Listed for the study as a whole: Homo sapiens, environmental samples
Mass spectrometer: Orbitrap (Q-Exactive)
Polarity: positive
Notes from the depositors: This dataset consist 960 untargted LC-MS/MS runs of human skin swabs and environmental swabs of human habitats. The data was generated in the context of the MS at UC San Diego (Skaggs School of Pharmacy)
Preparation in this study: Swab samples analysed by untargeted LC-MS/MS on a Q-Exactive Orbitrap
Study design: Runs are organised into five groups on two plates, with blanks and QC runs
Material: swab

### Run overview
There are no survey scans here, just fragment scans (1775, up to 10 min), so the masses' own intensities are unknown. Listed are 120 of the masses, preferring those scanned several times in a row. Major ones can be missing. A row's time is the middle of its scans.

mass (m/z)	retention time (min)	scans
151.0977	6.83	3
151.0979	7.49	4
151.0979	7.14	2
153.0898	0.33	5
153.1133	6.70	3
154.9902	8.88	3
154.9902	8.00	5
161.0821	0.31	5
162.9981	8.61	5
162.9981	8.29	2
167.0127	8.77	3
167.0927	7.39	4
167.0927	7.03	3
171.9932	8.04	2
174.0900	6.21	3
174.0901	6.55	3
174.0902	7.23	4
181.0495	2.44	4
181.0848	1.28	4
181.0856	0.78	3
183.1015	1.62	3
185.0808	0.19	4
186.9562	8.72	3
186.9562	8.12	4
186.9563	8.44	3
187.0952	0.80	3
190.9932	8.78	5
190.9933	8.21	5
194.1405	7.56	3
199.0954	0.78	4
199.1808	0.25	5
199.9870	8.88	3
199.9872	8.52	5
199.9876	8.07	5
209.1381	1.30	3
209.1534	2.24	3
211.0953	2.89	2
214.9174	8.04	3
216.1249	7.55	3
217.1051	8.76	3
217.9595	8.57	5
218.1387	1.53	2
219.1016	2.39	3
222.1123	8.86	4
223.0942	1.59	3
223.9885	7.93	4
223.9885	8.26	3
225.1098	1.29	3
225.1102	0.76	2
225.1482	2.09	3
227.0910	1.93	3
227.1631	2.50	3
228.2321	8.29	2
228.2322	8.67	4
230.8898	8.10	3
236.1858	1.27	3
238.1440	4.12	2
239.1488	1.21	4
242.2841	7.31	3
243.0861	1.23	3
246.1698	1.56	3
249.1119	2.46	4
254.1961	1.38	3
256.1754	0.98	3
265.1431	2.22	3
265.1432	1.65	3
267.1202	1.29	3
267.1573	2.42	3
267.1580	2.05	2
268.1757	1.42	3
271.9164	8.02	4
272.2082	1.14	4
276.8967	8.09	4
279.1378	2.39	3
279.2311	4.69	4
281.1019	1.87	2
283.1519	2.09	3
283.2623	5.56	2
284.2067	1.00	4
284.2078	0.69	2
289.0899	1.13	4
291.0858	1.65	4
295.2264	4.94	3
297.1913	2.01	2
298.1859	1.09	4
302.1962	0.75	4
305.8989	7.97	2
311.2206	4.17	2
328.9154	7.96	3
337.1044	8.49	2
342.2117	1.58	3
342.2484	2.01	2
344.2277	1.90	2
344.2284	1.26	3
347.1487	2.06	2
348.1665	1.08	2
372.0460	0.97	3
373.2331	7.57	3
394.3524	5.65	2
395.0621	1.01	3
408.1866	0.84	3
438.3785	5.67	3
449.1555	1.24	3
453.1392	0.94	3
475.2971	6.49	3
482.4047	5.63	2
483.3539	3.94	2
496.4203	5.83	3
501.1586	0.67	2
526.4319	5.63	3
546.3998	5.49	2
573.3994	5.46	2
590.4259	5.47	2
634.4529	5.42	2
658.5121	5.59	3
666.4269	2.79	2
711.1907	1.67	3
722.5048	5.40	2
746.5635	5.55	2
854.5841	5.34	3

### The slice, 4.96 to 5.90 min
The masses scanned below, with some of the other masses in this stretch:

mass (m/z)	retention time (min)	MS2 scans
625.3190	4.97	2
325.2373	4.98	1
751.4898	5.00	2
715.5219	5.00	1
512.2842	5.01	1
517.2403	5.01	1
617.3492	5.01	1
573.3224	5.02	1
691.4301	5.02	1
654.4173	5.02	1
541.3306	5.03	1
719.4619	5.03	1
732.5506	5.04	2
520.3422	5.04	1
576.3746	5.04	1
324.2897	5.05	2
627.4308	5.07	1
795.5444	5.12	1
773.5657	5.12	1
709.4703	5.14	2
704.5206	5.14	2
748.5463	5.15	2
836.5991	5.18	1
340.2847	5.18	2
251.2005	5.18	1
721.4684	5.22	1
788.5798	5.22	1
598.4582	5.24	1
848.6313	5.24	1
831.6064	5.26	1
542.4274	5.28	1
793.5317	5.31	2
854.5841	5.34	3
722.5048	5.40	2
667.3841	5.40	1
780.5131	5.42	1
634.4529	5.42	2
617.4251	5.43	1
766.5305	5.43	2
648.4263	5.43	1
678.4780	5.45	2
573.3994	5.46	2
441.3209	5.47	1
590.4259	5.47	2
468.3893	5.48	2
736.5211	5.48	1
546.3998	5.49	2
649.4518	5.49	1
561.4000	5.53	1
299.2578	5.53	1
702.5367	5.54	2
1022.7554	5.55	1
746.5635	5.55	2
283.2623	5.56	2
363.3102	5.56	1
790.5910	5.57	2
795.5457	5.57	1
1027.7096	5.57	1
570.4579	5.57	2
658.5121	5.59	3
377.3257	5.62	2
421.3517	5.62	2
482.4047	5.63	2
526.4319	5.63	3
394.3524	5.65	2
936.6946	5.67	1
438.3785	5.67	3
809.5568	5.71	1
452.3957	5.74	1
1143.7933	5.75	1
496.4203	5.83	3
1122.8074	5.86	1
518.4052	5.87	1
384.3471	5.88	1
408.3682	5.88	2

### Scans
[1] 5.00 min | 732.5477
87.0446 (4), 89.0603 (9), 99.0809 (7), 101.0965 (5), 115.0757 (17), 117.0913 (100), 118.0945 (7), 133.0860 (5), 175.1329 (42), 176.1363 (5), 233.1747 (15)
Tentatively PPG (12), CC(O)COC(C)COC(C)COC(C)COC(C)COC(C)COC(C)COC(C)COC(C)COC(C)COC(C)COC(C)CO (C36H74O13, [M+NH4]+). Estimated probability 0.69.
Candidates for C36H74O13 [M+NH4]+, with the chance of each:
  PPG (12), CC(O)COC(C)COC(C)COC(C)COC(C)COC(C)COC(C)COC(C)COC(C)COC(C)COC(C)COC(C)CO, p=0.69
  OCCCOCCCOCCCOCCCOCCCOCCCOCCCOCCCOCCCOCCCOCCCOCCCO, p=0.05
  none of these, p=0.26
Peak assignments:
  233.1747 C12H25O4+
  175.1329 C9H19O3+
  117.0913 C6H13O2+
  115.0757 C6H11O2+
  101.0965 C6H13O+
  99.0809 C6H11O+
  89.0603 C4H9O2+
  87.0446 C4H7O2+

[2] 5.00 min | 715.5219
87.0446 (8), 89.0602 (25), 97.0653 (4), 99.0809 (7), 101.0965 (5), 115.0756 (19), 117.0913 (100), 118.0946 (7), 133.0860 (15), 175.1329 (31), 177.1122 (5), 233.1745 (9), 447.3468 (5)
Comes out with scan 1, and together they fit one molecule, C36H74O13, as [M+NH4]+ there and [M+H]+ here. Tentatively PPG (12), CC(O)COC(C)COC(C)COC(C)COC(C)COC(C)COC(C)COC(C)COC(C)COC(C)COC(C)COC(C)CO (C36H74O13, [M+H]+). This scan alone may not settle the call. Estimated probability 0.57.
Candidates for C36H74O13 [M+H]+, with the chance of each:
  PPG (12), CC(O)COC(C)COC(C)COC(C)COC(C)COC(C)COC(C)COC(C)COC(C)COC(C)COC(C)COC(C)CO, p=0.57
  none of these, p=0.43
Peak assignments:
  233.1745 C12H25O4+
  177.1122 C8H17O4+
  175.1329 C9H19O3+
  117.0913 C6H13O2+
  115.0756 C6H11O2+
  101.0965 C6H13O+
  99.0809 C6H11O+
  97.0653 C6H9O+
  89.0602 C4H9O2+
  87.0446 C4H7O2+

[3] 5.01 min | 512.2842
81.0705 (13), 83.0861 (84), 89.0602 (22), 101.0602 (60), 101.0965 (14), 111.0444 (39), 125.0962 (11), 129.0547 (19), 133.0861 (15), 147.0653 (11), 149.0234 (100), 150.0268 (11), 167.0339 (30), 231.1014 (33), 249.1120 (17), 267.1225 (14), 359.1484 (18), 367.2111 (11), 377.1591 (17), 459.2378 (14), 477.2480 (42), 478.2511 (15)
Best ion formula, uncertain: C26H42NO9+. Estimated probability 0.55.
Candidates for C26H38O9 [M+NH4]+, with the chance of each:
  O=C(O)CCCCC(=O)OCCCCCCOC(=O)c1ccc(C(=O)OCCCCCCO)cc1, p=0.24
  none of these, p=0.76
Peak assignments:
  477.2480 C26H37O8+ loss of H2O + NH3
  459.2378 C26H35O7+ loss of 2 H2O + NH3
  367.2111 C20H31O6+ loss of C6H11NO3
  267.1225 C14H19O5+
  249.1120 C14H17O4+
  231.1014 C14H15O3+
  167.0339 C8H7O4+
  149.0234 C8H5O3+
  147.0653 C6H11O4+
  129.0547 C6H9O3+
  125.0962 C8H13O+
  111.0444 C6H7O2+
  101.0965 C6H13O+
  101.0602 C5H9O2+
  89.0602 C4H9O2+
  83.0861 C6H11+
  81.0705 C6H9+

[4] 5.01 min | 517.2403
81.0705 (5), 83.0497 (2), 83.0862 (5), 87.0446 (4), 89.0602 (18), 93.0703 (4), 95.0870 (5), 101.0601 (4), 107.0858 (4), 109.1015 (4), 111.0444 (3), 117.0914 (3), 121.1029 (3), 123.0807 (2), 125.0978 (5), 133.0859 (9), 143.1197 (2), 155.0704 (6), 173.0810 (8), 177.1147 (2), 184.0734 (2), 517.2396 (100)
Ion C26H38NaO9+, likely [M+Na]+ of C26H38O9; structure open. This ion alone may not settle the call. Estimated probability 0.82.
Peak assignments:
  517.2396 C26H38NaO9+ precursor
  173.0810 C8H13O4+
  155.0704 C8H11O3+
  123.0807 C8H11O+
  117.0914 C6H13O2+
  111.0444 C6H7O2+
  109.1015 C8H13+
  107.0858 C8H11+
  101.0601 C5H9O2+
  93.0703 C7H9+
  89.0602 C4H9O2+
  87.0446 C4H7O2+
  83.0862 C6H11+
  83.0497 C5H7O+
  81.0705 C6H9+

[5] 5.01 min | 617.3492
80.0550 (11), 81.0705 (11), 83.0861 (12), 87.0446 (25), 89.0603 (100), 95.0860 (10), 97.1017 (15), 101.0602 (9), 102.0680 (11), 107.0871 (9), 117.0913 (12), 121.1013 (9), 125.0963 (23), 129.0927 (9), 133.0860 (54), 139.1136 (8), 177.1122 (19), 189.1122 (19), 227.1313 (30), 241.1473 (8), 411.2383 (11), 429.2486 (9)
Best ion formula, uncertain: C31H53O12+. This ion alone may not settle the call. Estimated probability 0.75.
Peak assignments:
  429.2486 C22H37O8+ loss of C9H16O4
  411.2383 C22H35O7+
  189.1122 C9H17O4+
  177.1122 C8H17O4+
  125.0963 C8H13O+
  121.1013 C9H13+
  117.0913 C6H13O2+
  101.0602 C5H9O2+
  97.1017 C7H13+
  95.0860 C7H11+
  89.0603 C4H9O2+
  87.0446 C4H7O2+
  83.0861 C6H11+
  81.0705 C6H9+

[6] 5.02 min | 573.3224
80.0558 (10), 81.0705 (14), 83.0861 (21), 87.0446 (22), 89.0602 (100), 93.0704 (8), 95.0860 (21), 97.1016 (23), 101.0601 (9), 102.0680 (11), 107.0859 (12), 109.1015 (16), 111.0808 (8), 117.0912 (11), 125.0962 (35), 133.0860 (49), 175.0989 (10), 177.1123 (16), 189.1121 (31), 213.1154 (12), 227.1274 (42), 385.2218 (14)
Fragments with one fitting formula: 125.0962 C8H13O+, 117.0912 C6H13O2+, 111.0808 C7H11O+, 109.1015 C8H13+, 107.0859 C8H11+, 101.0601 C5H9O2+, 97.1016 C7H13+, 95.0860 C7H11+, 93.0704 C7H9+, 89.0602 C4H9O2+, 87.0446 C4H7O2+, 83.0861 C6H11+, 81.0705 C6H9+. Commonly read as 89.0602 (polyethylene glycol unit), though other structures fit. Ranked ion formulas (unconfirmed): C24H49N2O13+, score 0.18.

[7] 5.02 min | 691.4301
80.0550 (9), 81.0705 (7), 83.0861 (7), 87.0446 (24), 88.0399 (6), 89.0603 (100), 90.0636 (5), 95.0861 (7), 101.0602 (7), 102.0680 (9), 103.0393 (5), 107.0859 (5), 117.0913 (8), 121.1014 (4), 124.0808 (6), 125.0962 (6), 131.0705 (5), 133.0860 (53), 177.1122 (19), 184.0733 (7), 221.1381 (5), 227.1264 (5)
Fragments with one fitting formula: 131.0705 C6H11O3+, 125.0962 C8H13O+, 117.0913 C6H13O2+, 101.0602 C5H9O2+, 95.0861 C7H11+, 89.0603 C4H9O2+, 88.0399 C3H6NO2+, 87.0446 C4H7O2+, 83.0861 C6H11+, 81.0705 C6H9+. Commonly read as 89.0603 (polyethylene glycol unit), though other structures fit.

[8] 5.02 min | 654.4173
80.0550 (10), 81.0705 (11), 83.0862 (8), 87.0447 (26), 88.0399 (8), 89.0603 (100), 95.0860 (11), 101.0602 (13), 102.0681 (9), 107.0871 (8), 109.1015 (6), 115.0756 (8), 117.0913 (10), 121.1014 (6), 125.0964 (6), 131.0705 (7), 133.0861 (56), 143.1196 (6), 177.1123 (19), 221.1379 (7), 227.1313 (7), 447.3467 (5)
Fragments with one fitting formula: 131.0705 C6H11O3+, 125.0964 C8H13O+, 121.1014 C9H13+, 117.0913 C6H13O2+, 115.0756 C6H11O2+, 109.1015 C8H13+, 101.0602 C5H9O2+, 95.0860 C7H11+, 89.0603 C4H9O2+, 88.0399 C3H6NO2+, 87.0447 C4H7O2+, 83.0862 C6H11+, 81.0705 C6H9+. Commonly read as 89.0603 (polyethylene glycol unit), though other structures fit.

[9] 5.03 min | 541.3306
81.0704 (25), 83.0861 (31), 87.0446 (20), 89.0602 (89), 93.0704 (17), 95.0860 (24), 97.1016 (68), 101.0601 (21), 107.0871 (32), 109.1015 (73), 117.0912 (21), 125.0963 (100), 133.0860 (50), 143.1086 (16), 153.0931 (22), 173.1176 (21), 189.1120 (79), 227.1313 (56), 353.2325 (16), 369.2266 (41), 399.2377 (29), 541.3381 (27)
Fragments with one fitting formula: 173.1176 C9H17O3+, 125.0963 C8H13O+, 117.0912 C6H13O2+, 109.1015 C8H13+, 101.0601 C5H9O2+, 97.1016 C7H13+, 95.0860 C7H11+, 93.0704 C7H9+, 89.0602 C4H9O2+, 87.0446 C4H7O2+, 83.0861 C6H11+, 81.0704 C6H9+. Commonly read as 89.0602 (polyethylene glycol unit), though other structures fit.

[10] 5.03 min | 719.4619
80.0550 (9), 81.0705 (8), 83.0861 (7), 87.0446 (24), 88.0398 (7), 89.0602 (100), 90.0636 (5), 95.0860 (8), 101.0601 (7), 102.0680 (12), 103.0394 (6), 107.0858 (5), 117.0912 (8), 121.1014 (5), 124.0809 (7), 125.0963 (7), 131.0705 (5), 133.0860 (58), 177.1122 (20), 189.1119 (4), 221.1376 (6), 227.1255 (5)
Fragments with one fitting formula: 131.0705 C6H11O3+, 125.0963 C8H13O+, 121.1014 C9H13+, 117.0912 C6H13O2+, 107.0858 C8H11+, 103.0394 C4H7O3+, 101.0601 C5H9O2+, 95.0860 C7H11+, 89.0602 C4H9O2+, 88.0398 C3H6NO2+, 87.0446 C4H7O2+, 83.0861 C6H11+, 81.0705 C6H9+. Commonly read as 89.0602 (polyethylene glycol unit), though other structures fit.

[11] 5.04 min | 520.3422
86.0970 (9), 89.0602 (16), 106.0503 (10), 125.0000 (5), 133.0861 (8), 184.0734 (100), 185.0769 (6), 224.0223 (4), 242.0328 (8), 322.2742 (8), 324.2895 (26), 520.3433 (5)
Ion C26H51NO7P+, likely [M+H]+ of C26H50NO7P; structure open. This scan alone may not settle the call. Estimated probability 0.70.
Peak assignments:
  520.3433 C26H51NO7P+ precursor
  324.2895 C20H38NO2+ loss of C6H13O5P
  322.2742 C20H36NO2+ loss of C6H15O5P
  184.0734 C5H15NO4P+
  125.0000 C2H6O4P+
  106.0503 C3H8NO3+
  86.0970 C5H12N+

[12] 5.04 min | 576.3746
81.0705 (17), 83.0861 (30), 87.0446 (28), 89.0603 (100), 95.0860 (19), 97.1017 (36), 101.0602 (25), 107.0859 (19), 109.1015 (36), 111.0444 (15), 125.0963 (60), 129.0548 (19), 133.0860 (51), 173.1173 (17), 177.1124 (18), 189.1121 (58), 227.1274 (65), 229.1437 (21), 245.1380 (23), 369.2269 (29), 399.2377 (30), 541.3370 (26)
Best ion formula, uncertain: C29H54NO10+.
Peak assignments:
  541.3370 C29H49O9+ loss of H2O + NH3
  399.2377 C21H35O7+ loss of C8H19NO3
  369.2269 C20H33O6+
  245.1380 C12H21O5+
  229.1437 C12H21O4+
  227.1274 C12H19O4+
  189.1121 C9H17O4+
  177.1124 C8H17O4+
  173.1173 C9H17O3+
  129.0548 C6H9O3+
  125.0963 C8H13O+
  111.0444 C6H7O2+
  109.1015 C8H13+
  107.0859 C8H11+
  101.0602 C5H9O2+
  97.1017 C7H13+
  95.0860 C7H11+
  89.0603 C4H9O2+
  87.0446 C4H7O2+
  83.0861 C6H11+
  81.0705 C6H9+

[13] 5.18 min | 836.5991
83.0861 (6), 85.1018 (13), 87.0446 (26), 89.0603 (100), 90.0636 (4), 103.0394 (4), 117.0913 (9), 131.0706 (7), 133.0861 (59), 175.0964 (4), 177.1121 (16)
Tentatively CCCCCCCCCCOCCOCCOCCOCCOCCOCCOCCOCCOCCOCCOCCOCCOCCOCCOCCO or a related isomer (C40H82O16, [M+NH4]+). Estimated probability 0.52.
Candidates for C40H82O16 [M+NH4]+, with the chance of each:
  CCCCCCCCCCOCCOCCOCCOCCOCCOCCOCCOCCOCCOCCOCCOCCOCCOCCOCCO, p=0.43
  none of these, p=0.57
Peak assignments:
  177.1121 C8H17O4+
  175.0964 C8H15O4+
  131.0706 C6H11O3+
  117.0913 C6H13O2+
  103.0394 C4H7O3+
  89.0603 C4H9O2+
  87.0446 C4H7O2+
  85.1018 C6H13+
  83.0861 C6H11+

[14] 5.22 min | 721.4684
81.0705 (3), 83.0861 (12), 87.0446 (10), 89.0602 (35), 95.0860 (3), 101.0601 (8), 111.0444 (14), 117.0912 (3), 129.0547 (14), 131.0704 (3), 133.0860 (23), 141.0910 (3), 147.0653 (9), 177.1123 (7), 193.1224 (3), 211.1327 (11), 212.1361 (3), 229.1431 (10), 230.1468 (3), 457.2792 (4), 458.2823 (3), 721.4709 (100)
Fragments with one fitting formula: 131.0704 C6H11O3+, 129.0547 C6H9O3+, 117.0912 C6H13O2+, 111.0444 C6H7O2+, 101.0601 C5H9O2+, 95.0860 C7H11+, 89.0602 C4H9O2+, 87.0446 C4H7O2+, 83.0861 C6H11+, 81.0705 C6H9+. Commonly read as 89.0602 (polyethylene glycol unit), though other structures fit.

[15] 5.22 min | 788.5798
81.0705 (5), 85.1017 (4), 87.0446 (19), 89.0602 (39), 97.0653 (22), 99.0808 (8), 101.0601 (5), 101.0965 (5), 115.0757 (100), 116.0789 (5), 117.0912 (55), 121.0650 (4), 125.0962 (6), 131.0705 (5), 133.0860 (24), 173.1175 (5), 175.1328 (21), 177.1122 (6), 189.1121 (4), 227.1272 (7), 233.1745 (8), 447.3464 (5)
Fragments with one fitting formula: 125.0962 C8H13O+, 117.0912 C6H13O2+, 115.0757 C6H11O2+, 101.0965 C6H13O+, 99.0808 C6H11O+, 97.0653 C6H9O+, 89.0602 C4H9O2+, 87.0446 C4H7O2+. Commonly read as 89.0602 (polyethylene glycol unit), though other structures fit.

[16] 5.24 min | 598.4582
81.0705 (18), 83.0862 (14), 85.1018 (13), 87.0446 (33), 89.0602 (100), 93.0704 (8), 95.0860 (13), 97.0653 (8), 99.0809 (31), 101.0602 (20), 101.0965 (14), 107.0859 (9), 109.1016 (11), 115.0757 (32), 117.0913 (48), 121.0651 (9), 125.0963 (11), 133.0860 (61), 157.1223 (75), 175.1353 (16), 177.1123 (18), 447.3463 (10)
Fragments with one fitting formula: 125.0963 C8H13O+, 121.0651 C8H9O+, 117.0913 C6H13O2+, 115.0757 C6H11O2+, 109.1016 C8H13+, 107.0859 C8H11+, 101.0965 C6H13O+, 101.0602 C5H9O2+, 99.0809 C6H11O+, 97.0653 C6H9O+, 95.0860 C7H11+, 93.0704 C7H9+, 89.0602 C4H9O2+, 87.0446 C4H7O2+, 85.1018 C6H13+, 83.0862 C6H11+, 81.0705 C6H9+. Commonly read as 89.0602 (polyethylene glycol unit), though other structures fit.

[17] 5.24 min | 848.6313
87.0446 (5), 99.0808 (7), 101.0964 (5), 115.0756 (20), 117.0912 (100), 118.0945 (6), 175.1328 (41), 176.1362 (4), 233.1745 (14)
Likely CC(O)COC(C)COC(C)COC(C)COC(C)COC(C)COC(C)COC(C)COC(C)COC(C)COC(C)COC(C)COC(C)COC(C)CO (C42H86O15, [M+NH4]+). Estimated probability 0.78. Class: Organooxygen compounds.
Candidates for C42H86O15 [M+NH4]+, with the chance of each:
  CC(O)COC(C)COC(C)COC(C)COC(C)COC(C)COC(C)COC(C)COC(C)COC(C)COC(C)COC(C)COC(C)COC(C)CO, p=0.78
  none of these, p=0.22
Peak assignments:
  233.1745 C12H25O4+
  175.1328 C9H19O3+
  117.0912 C6H13O2+
  115.0756 C6H11O2+
  101.0964 C6H13O+
  99.0808 C6H11O+
  87.0446 C4H7O2+

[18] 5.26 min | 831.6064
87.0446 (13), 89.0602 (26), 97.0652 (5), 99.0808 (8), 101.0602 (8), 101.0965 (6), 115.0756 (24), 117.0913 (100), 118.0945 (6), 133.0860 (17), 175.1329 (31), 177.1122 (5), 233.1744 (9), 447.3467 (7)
Appears at about the same time as scan 17, and the two masses fit one molecule, C42H86O15, as [M+NH4]+ there and [M+H]+ here. Tentatively CC(O)COC(C)COC(C)COC(C)COC(C)COC(C)COC(C)COC(C)COC(C)COC(C)COC(C)COC(C)COC(C)COC(C)CO (C42H86O15, [M+H]+). This scan alone may not settle the call. Estimated probability 0.58.
Candidates for C42H86O15 [M+H]+, with the chance of each:
  CC(O)COC(C)COC(C)COC(C)COC(C)COC(C)COC(C)COC(C)COC(C)COC(C)COC(C)COC(C)COC(C)COC(C)CO, p=0.58
  none of these, p=0.42
Peak assignments:
  447.3467 C28H47O4+
  233.1744 C12H25O4+
  177.1122 C8H17O4+
  175.1329 C9H19O3+
  117.0913 C6H13O2+
  115.0756 C6H11O2+
  101.0965 C6H13O+
  101.0602 C5H9O2+
  99.0808 C6H11O+
  97.0652 C6H9O+
  89.0602 C4H9O2+
  87.0446 C4H7O2+

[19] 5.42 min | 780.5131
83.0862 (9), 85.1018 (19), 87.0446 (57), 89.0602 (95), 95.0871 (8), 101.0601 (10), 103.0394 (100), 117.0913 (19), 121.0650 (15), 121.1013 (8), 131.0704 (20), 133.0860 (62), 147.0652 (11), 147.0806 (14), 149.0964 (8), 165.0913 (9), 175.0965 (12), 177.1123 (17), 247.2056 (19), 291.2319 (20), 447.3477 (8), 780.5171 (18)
Tentatively CCCCCCCCCc1ccc(OCCOCCOCCOCCOCCOCCOCCOCCOCCOCCOCCOCC(=O)O)cc1 or a related isomer (C39H70O14, [M+NH4]+). Estimated probability 0.52.
Candidates for C39H70O14 [M+NH4]+, with the chance of each:
  CCCCCCCCCc1ccc(OCCOCCOCCOCCOCCOCCOCCOCCOCCOCCOCCOCC(=O)O)cc1, p=0.43
  CCC(C)CCC(CC)c1ccc(OCCOCCOCCOCCOCCOCCOCCOCCOCCOCCOCCOCC(=O)O)cc1, p=0.06
  none of these, p=0.51
Peak assignments:
  780.5171 C39H74NO14+ precursor
  291.2319 C19H31O2+
  247.2056 C17H27O+
  177.1123 C8H17O4+
  175.0965 C8H15O4+
  165.0913 C10H13O2+
  149.0964 C10H13O+
  147.0806 C10H11O+
  147.0652 C6H11O4+
  131.0704 C6H11O3+
  121.1013 C9H13+
  121.0650 C8H9O+
  117.0913 C6H13O2+
  103.0394 C4H7O3+
  101.0601 C5H9O2+
  89.0602 C4H9O2+
  87.0446 C4H7O2+
  85.1018 C6H13+
  83.0862 C6H11+

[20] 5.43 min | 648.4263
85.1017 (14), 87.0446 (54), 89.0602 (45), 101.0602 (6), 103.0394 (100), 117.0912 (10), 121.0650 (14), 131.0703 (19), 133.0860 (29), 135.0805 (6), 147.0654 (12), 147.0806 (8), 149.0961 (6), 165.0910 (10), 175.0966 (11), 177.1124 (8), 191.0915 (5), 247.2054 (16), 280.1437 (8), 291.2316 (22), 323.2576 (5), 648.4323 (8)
Fragments with one fitting formula: 135.0805 C9H11O+, 131.0703 C6H11O3+, 121.0650 C8H9O+, 117.0912 C6H13O2+, 103.0394 C4H7O3+, 101.0602 C5H9O2+, 89.0602 C4H9O2+, 87.0446 C4H7O2+, 85.1017 C6H13+. Commonly read as 89.0602 (polyethylene glycol unit), though other structures fit.

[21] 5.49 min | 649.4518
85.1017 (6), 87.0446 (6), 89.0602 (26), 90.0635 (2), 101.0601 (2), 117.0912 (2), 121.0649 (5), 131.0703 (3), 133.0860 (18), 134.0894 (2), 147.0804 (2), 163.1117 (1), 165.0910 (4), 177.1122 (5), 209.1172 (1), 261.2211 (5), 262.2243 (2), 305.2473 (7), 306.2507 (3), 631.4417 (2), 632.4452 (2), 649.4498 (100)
Best ion formula, uncertain: C32H66NaO11+. This scan alone may not settle the call. Estimated probability 0.73.
Candidates for C32H66O11 [M+Na]+, with the chance of each:
  CCCCCCCCCCCCOCCOCCOCCOCCOCCOCCOCCOCCOCCOCCO, p=0.30
  none of these, p=0.70
Peak assignments:
  649.4498 C32H66NaO11+ precursor
  631.4417 C32H64NaO10+ loss of H2O
  305.2473 C20H33O2+
  261.2211 C18H29O+
  209.1172 C12H17O3+
  177.1122 C8H17O4+
  165.0910 C10H13O2+
  163.1117 C11H15O+
  147.0804 C10H11O+
  131.0703 C6H11O3+
  121.0649 C8H9O+
  117.0912 C6H13O2+
  101.0601 C5H9O2+
  89.0602 C4H9O2+
  87.0446 C4H7O2+
  85.1017 C6H13+

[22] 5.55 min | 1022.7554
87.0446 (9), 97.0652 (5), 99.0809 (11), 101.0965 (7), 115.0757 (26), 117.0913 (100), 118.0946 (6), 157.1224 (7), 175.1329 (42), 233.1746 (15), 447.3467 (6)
Tentatively CC(O)COC(C)COC(C)COC(C)COC(C)COC(C)COC(C)COC(C)COC(C)COC(C)COC(C)COC(C)COC(C)COC(C)COC(C)COC(C)COC(C)CO (C51H104O18, [M+NH4]+). Estimated probability 0.61.
Candidates for C51H104O18 [M+NH4]+, with the chance of each:
  CC(O)COC(C)COC(C)COC(C)COC(C)COC(C)COC(C)COC(C)COC(C)COC(C)COC(C)COC(C)COC(C)COC(C)COC(C)COC(C)COC(C)CO, p=0.61
  none of these, p=0.39
Peak assignments:
  447.3467 C28H47O4+
  233.1746 C12H25O4+
  175.1329 C9H19O3+
  157.1224 C9H17O2+
  117.0913 C6H13O2+
  115.0757 C6H11O2+
  101.0965 C6H13O+
  99.0809 C6H11O+
  97.0652 C6H9O+
  87.0446 C4H7O2+

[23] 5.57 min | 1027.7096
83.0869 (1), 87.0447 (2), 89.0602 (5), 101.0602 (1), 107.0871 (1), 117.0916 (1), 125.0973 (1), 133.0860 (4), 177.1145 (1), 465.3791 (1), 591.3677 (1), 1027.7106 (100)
Comes out with scan 22, and together they fit one molecule, C51H104O18, as [M+NH4]+ there and [M+Na]+ here. Tentatively CC(O)COC(C)COC(C)COC(C)COC(C)COC(C)COC(C)COC(C)COC(C)COC(C)COC(C)COC(C)COC(C)COC(C)COC(C)COC(C)COC(C)CO (C51H104O18, [M+Na]+). This ion alone may not settle the call. Estimated probability 0.55.
Peak assignments:
  1027.7106 C51H104NaO18+ precursor
  465.3791 C25H53O7+
  117.0916 C6H13O2+
  101.0602 C5H9O2+
  89.0602 C4H9O2+
  87.0447 C4H7O2+

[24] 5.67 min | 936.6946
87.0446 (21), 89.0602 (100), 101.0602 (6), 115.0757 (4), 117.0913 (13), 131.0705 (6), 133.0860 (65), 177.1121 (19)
Fragments with one fitting formula: 131.0705 C6H11O3+, 117.0913 C6H13O2+, 101.0602 C5H9O2+, 89.0602 C4H9O2+, 87.0446 C4H7O2+. Commonly read as 89.0602 (polyethylene glycol unit), though other structures fit.

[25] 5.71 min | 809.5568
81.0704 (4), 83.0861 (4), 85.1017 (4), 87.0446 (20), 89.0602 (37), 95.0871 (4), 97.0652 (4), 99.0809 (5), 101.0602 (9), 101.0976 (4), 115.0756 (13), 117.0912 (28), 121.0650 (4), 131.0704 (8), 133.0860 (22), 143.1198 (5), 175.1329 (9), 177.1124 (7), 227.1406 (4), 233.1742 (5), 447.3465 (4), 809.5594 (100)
Fragments with one fitting formula: 131.0704 C6H11O3+, 121.0650 C8H9O+, 117.0912 C6H13O2+, 115.0756 C6H11O2+, 101.0602 C5H9O2+, 99.0809 C6H11O+, 97.0652 C6H9O+, 89.0602 C4H9O2+, 87.0446 C4H7O2+, 85.1017 C6H13+, 83.0861 C6H11+, 81.0704 C6H9+. Commonly read as 89.0602 (polyethylene glycol unit), though other structures fit.

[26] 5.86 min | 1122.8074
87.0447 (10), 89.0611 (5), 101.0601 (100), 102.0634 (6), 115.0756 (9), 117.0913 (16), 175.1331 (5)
Best ion formula, uncertain: C56H116NO20+. This ion alone may not settle the call. Estimated probability 0.62.
Peak assignments:
  175.1331 C9H19O3+
  117.0913 C6H13O2+
  115.0756 C6H11O2+
  101.0601 C5H9O2+
  87.0447 C4H7O2+

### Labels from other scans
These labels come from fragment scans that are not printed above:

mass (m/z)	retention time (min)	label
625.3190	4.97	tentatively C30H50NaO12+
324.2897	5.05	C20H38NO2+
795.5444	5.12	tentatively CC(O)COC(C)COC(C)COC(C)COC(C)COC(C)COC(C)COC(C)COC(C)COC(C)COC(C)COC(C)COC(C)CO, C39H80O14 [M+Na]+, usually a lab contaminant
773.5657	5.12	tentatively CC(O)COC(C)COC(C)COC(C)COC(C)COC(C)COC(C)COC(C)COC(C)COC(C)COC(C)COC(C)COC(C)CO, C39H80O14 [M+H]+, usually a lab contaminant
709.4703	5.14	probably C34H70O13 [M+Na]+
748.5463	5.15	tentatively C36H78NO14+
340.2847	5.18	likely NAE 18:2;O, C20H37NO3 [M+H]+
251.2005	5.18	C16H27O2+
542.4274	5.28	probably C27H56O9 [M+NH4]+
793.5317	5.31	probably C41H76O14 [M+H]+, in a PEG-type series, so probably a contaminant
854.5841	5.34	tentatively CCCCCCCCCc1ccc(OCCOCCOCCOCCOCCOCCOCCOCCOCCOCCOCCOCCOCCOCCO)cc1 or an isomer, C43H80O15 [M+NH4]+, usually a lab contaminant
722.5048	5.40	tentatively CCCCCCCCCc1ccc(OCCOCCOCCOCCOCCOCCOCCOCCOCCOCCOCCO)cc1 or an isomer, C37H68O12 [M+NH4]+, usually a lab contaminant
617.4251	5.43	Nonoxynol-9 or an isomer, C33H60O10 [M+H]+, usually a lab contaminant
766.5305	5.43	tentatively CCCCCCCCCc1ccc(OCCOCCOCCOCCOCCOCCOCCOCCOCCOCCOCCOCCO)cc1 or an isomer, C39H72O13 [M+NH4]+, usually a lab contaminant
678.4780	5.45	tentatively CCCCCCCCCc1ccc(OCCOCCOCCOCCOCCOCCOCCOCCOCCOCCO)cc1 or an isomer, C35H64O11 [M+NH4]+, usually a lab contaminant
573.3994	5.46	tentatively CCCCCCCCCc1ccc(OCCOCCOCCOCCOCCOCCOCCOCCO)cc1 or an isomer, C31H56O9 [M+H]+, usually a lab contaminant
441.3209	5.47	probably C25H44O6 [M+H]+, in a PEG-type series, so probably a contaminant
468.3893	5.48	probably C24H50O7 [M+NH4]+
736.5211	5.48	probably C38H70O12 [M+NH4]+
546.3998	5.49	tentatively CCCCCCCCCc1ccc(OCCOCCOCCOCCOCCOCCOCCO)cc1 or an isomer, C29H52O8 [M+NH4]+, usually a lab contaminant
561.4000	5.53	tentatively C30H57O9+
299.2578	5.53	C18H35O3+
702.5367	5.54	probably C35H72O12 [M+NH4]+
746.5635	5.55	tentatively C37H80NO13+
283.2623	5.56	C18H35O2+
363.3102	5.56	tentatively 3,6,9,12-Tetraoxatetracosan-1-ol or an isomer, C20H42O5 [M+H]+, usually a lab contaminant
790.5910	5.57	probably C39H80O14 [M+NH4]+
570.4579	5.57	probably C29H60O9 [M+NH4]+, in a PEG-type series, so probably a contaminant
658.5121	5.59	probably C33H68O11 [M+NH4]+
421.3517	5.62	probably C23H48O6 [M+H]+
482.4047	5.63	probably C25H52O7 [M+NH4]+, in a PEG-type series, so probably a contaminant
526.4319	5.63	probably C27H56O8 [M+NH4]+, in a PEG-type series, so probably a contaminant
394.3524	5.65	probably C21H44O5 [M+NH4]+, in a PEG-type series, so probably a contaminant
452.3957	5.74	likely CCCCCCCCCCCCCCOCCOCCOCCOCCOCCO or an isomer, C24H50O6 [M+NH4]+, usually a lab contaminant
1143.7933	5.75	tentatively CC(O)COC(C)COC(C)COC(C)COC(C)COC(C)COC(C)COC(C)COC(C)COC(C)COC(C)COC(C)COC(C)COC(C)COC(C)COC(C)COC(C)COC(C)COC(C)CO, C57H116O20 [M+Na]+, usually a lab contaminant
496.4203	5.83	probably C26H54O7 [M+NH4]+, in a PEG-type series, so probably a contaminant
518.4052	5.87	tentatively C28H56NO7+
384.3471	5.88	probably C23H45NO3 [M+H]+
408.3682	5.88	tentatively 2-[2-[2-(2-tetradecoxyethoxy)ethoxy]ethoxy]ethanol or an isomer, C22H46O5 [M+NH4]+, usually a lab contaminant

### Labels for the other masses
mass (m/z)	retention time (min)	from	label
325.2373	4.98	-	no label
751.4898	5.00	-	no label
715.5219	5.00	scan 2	tentatively PPG (12), C36H74O13 [M+H]+, usually a lab contaminant
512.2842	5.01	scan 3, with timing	probably [M+NH4]+ of the molecule that gives 517.2403 (C26H38O9)
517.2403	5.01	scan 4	probably C26H38O9 [M+Na]+
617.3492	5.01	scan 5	tentatively C31H53O12+
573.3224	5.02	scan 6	no label
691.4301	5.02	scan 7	no label
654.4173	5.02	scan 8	no label
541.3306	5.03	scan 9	no label
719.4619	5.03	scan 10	no label
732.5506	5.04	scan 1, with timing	probably [M+NH4]+ of the molecule that gives 715.5219 (tentatively PPG (12)), usually a lab contaminant
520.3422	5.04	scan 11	probably C26H50NO7P [M+H]+
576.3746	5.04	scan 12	tentatively C29H54NO10+
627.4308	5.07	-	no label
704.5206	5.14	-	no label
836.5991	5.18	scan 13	tentatively CCCCCCCCCCOCCOCCOCCOCCOCCOCCOCCOCCOCCOCCOCCOCCOCCOCCOCCO or an isomer, C40H82O16 [M+NH4]+, usually a lab contaminant
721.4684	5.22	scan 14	no label
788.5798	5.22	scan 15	no label
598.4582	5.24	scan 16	no label
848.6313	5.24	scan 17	likely CC(O)COC(C)COC(C)COC(C)COC(C)COC(C)COC(C)COC(C)COC(C)COC(C)COC(C)COC(C)COC(C)COC(C)CO, C42H86O15 [M+NH4]+, usually a lab contaminant
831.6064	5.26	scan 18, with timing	probably [M+H]+ of the molecule that gives 848.6313 (C42H86O15), usually a lab contaminant
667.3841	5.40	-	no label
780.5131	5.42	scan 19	tentatively CCCCCCCCCc1ccc(OCCOCCOCCOCCOCCOCCOCCOCCOCCOCCOCCOCC(=O)O)cc1 or an isomer, C39H70O14 [M+NH4]+, usually a lab contaminant
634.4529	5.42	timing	probably [M+NH4]+ of the molecule that gives 617.4251 (Nonoxynol-9 or an isomer), usually a lab contaminant
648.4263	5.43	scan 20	no label
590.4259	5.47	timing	probably [M+NH4]+ of the molecule that gives 573.3994 (tentatively CCCCCCCCCc1ccc(OCCOCCOCCOCCOCCOCCOCCOCCO)cc1 or an isomer), usually a lab contaminant
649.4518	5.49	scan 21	tentatively C32H66NaO11+
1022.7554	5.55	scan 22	tentatively CC(O)COC(C)COC(C)COC(C)COC(C)COC(C)COC(C)COC(C)COC(C)COC(C)COC(C)COC(C)COC(C)COC(C)COC(C)COC(C)COC(C)CO, C51H104O18 [M+NH4]+, usually a lab contaminant
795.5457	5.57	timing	probably [M+Na]+ of the molecule that gives 790.5910 (C39H80O14)
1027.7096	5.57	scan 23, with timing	probably [M+Na]+ of the molecule that gives 1022.7554 (C51H104O18), usually a lab contaminant
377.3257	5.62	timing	probably [M+H]+ of the molecule that gives 394.3524 (C21H44O5), in a PEG-type series, so probably a contaminant
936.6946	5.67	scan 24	no label
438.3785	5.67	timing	probably [M+NH4]+ of the molecule that gives 421.3517 (C23H48O6)
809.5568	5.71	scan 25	no label
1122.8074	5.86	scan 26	tentatively C56H116NO20+

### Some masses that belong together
- At 5.00 min, 2 masses probably come from one molecule, tentatively PPG (12) (C36H74O13), usually a lab contaminant: 715.5219 [M+H]+ and 732.5506 [M+NH4]+.
- At 5.01 min, 2 masses probably come from one molecule, C26H38O9: 517.2403 [M+Na]+ and 512.2842 [M+NH4]+.
- At 5.24 min, 2 masses probably come from one molecule, likely CC(O)COC(C)COC(C)COC(C)COC(C)COC(C)COC(C)COC(C)COC(C)COC(C)COC(C)COC(C)COC(C)COC(C)CO (C42H86O15), usually a lab contaminant: 848.6313 [M+NH4]+ and 831.6064 [M+H]+.
- At 5.43 min, 2 masses probably come from one molecule, Nonoxynol-9 or an isomer (C33H60O10), usually a lab contaminant: 617.4251 [M+H]+ and 634.4529 [M+NH4]+.
- At 5.46 min, 2 masses probably come from one molecule, tentatively CCCCCCCCCc1ccc(OCCOCCOCCOCCOCCOCCOCCOCCO)cc1 or an isomer (C31H56O9), usually a lab contaminant: 573.3994 [M+H]+ and 590.4259 [M+NH4]+.
- At 5.55 min, 2 masses probably come from one molecule, tentatively CC(O)COC(C)COC(C)COC(C)COC(C)COC(C)COC(C)COC(C)COC(C)COC(C)COC(C)COC(C)COC(C)COC(C)COC(C)COC(C)COC(C)CO (C51H104O18), usually a lab contaminant: 1022.7554 [M+NH4]+ and 1027.7096 [M+Na]+.
- At 5.57 min, 2 masses probably come from one molecule, C39H80O14: 790.5910 [M+NH4]+ and 795.5457 [M+Na]+.
- At 5.62 min, 2 masses probably come from one molecule, C23H48O6: 421.3517 [M+H]+ and 438.3785 [M+NH4]+.
- At 5.65 min, 2 masses probably come from one molecule, C21H44O5, in a PEG-type series, so probably a contaminant: 394.3524 [M+NH4]+ and 377.3257 [M+H]+.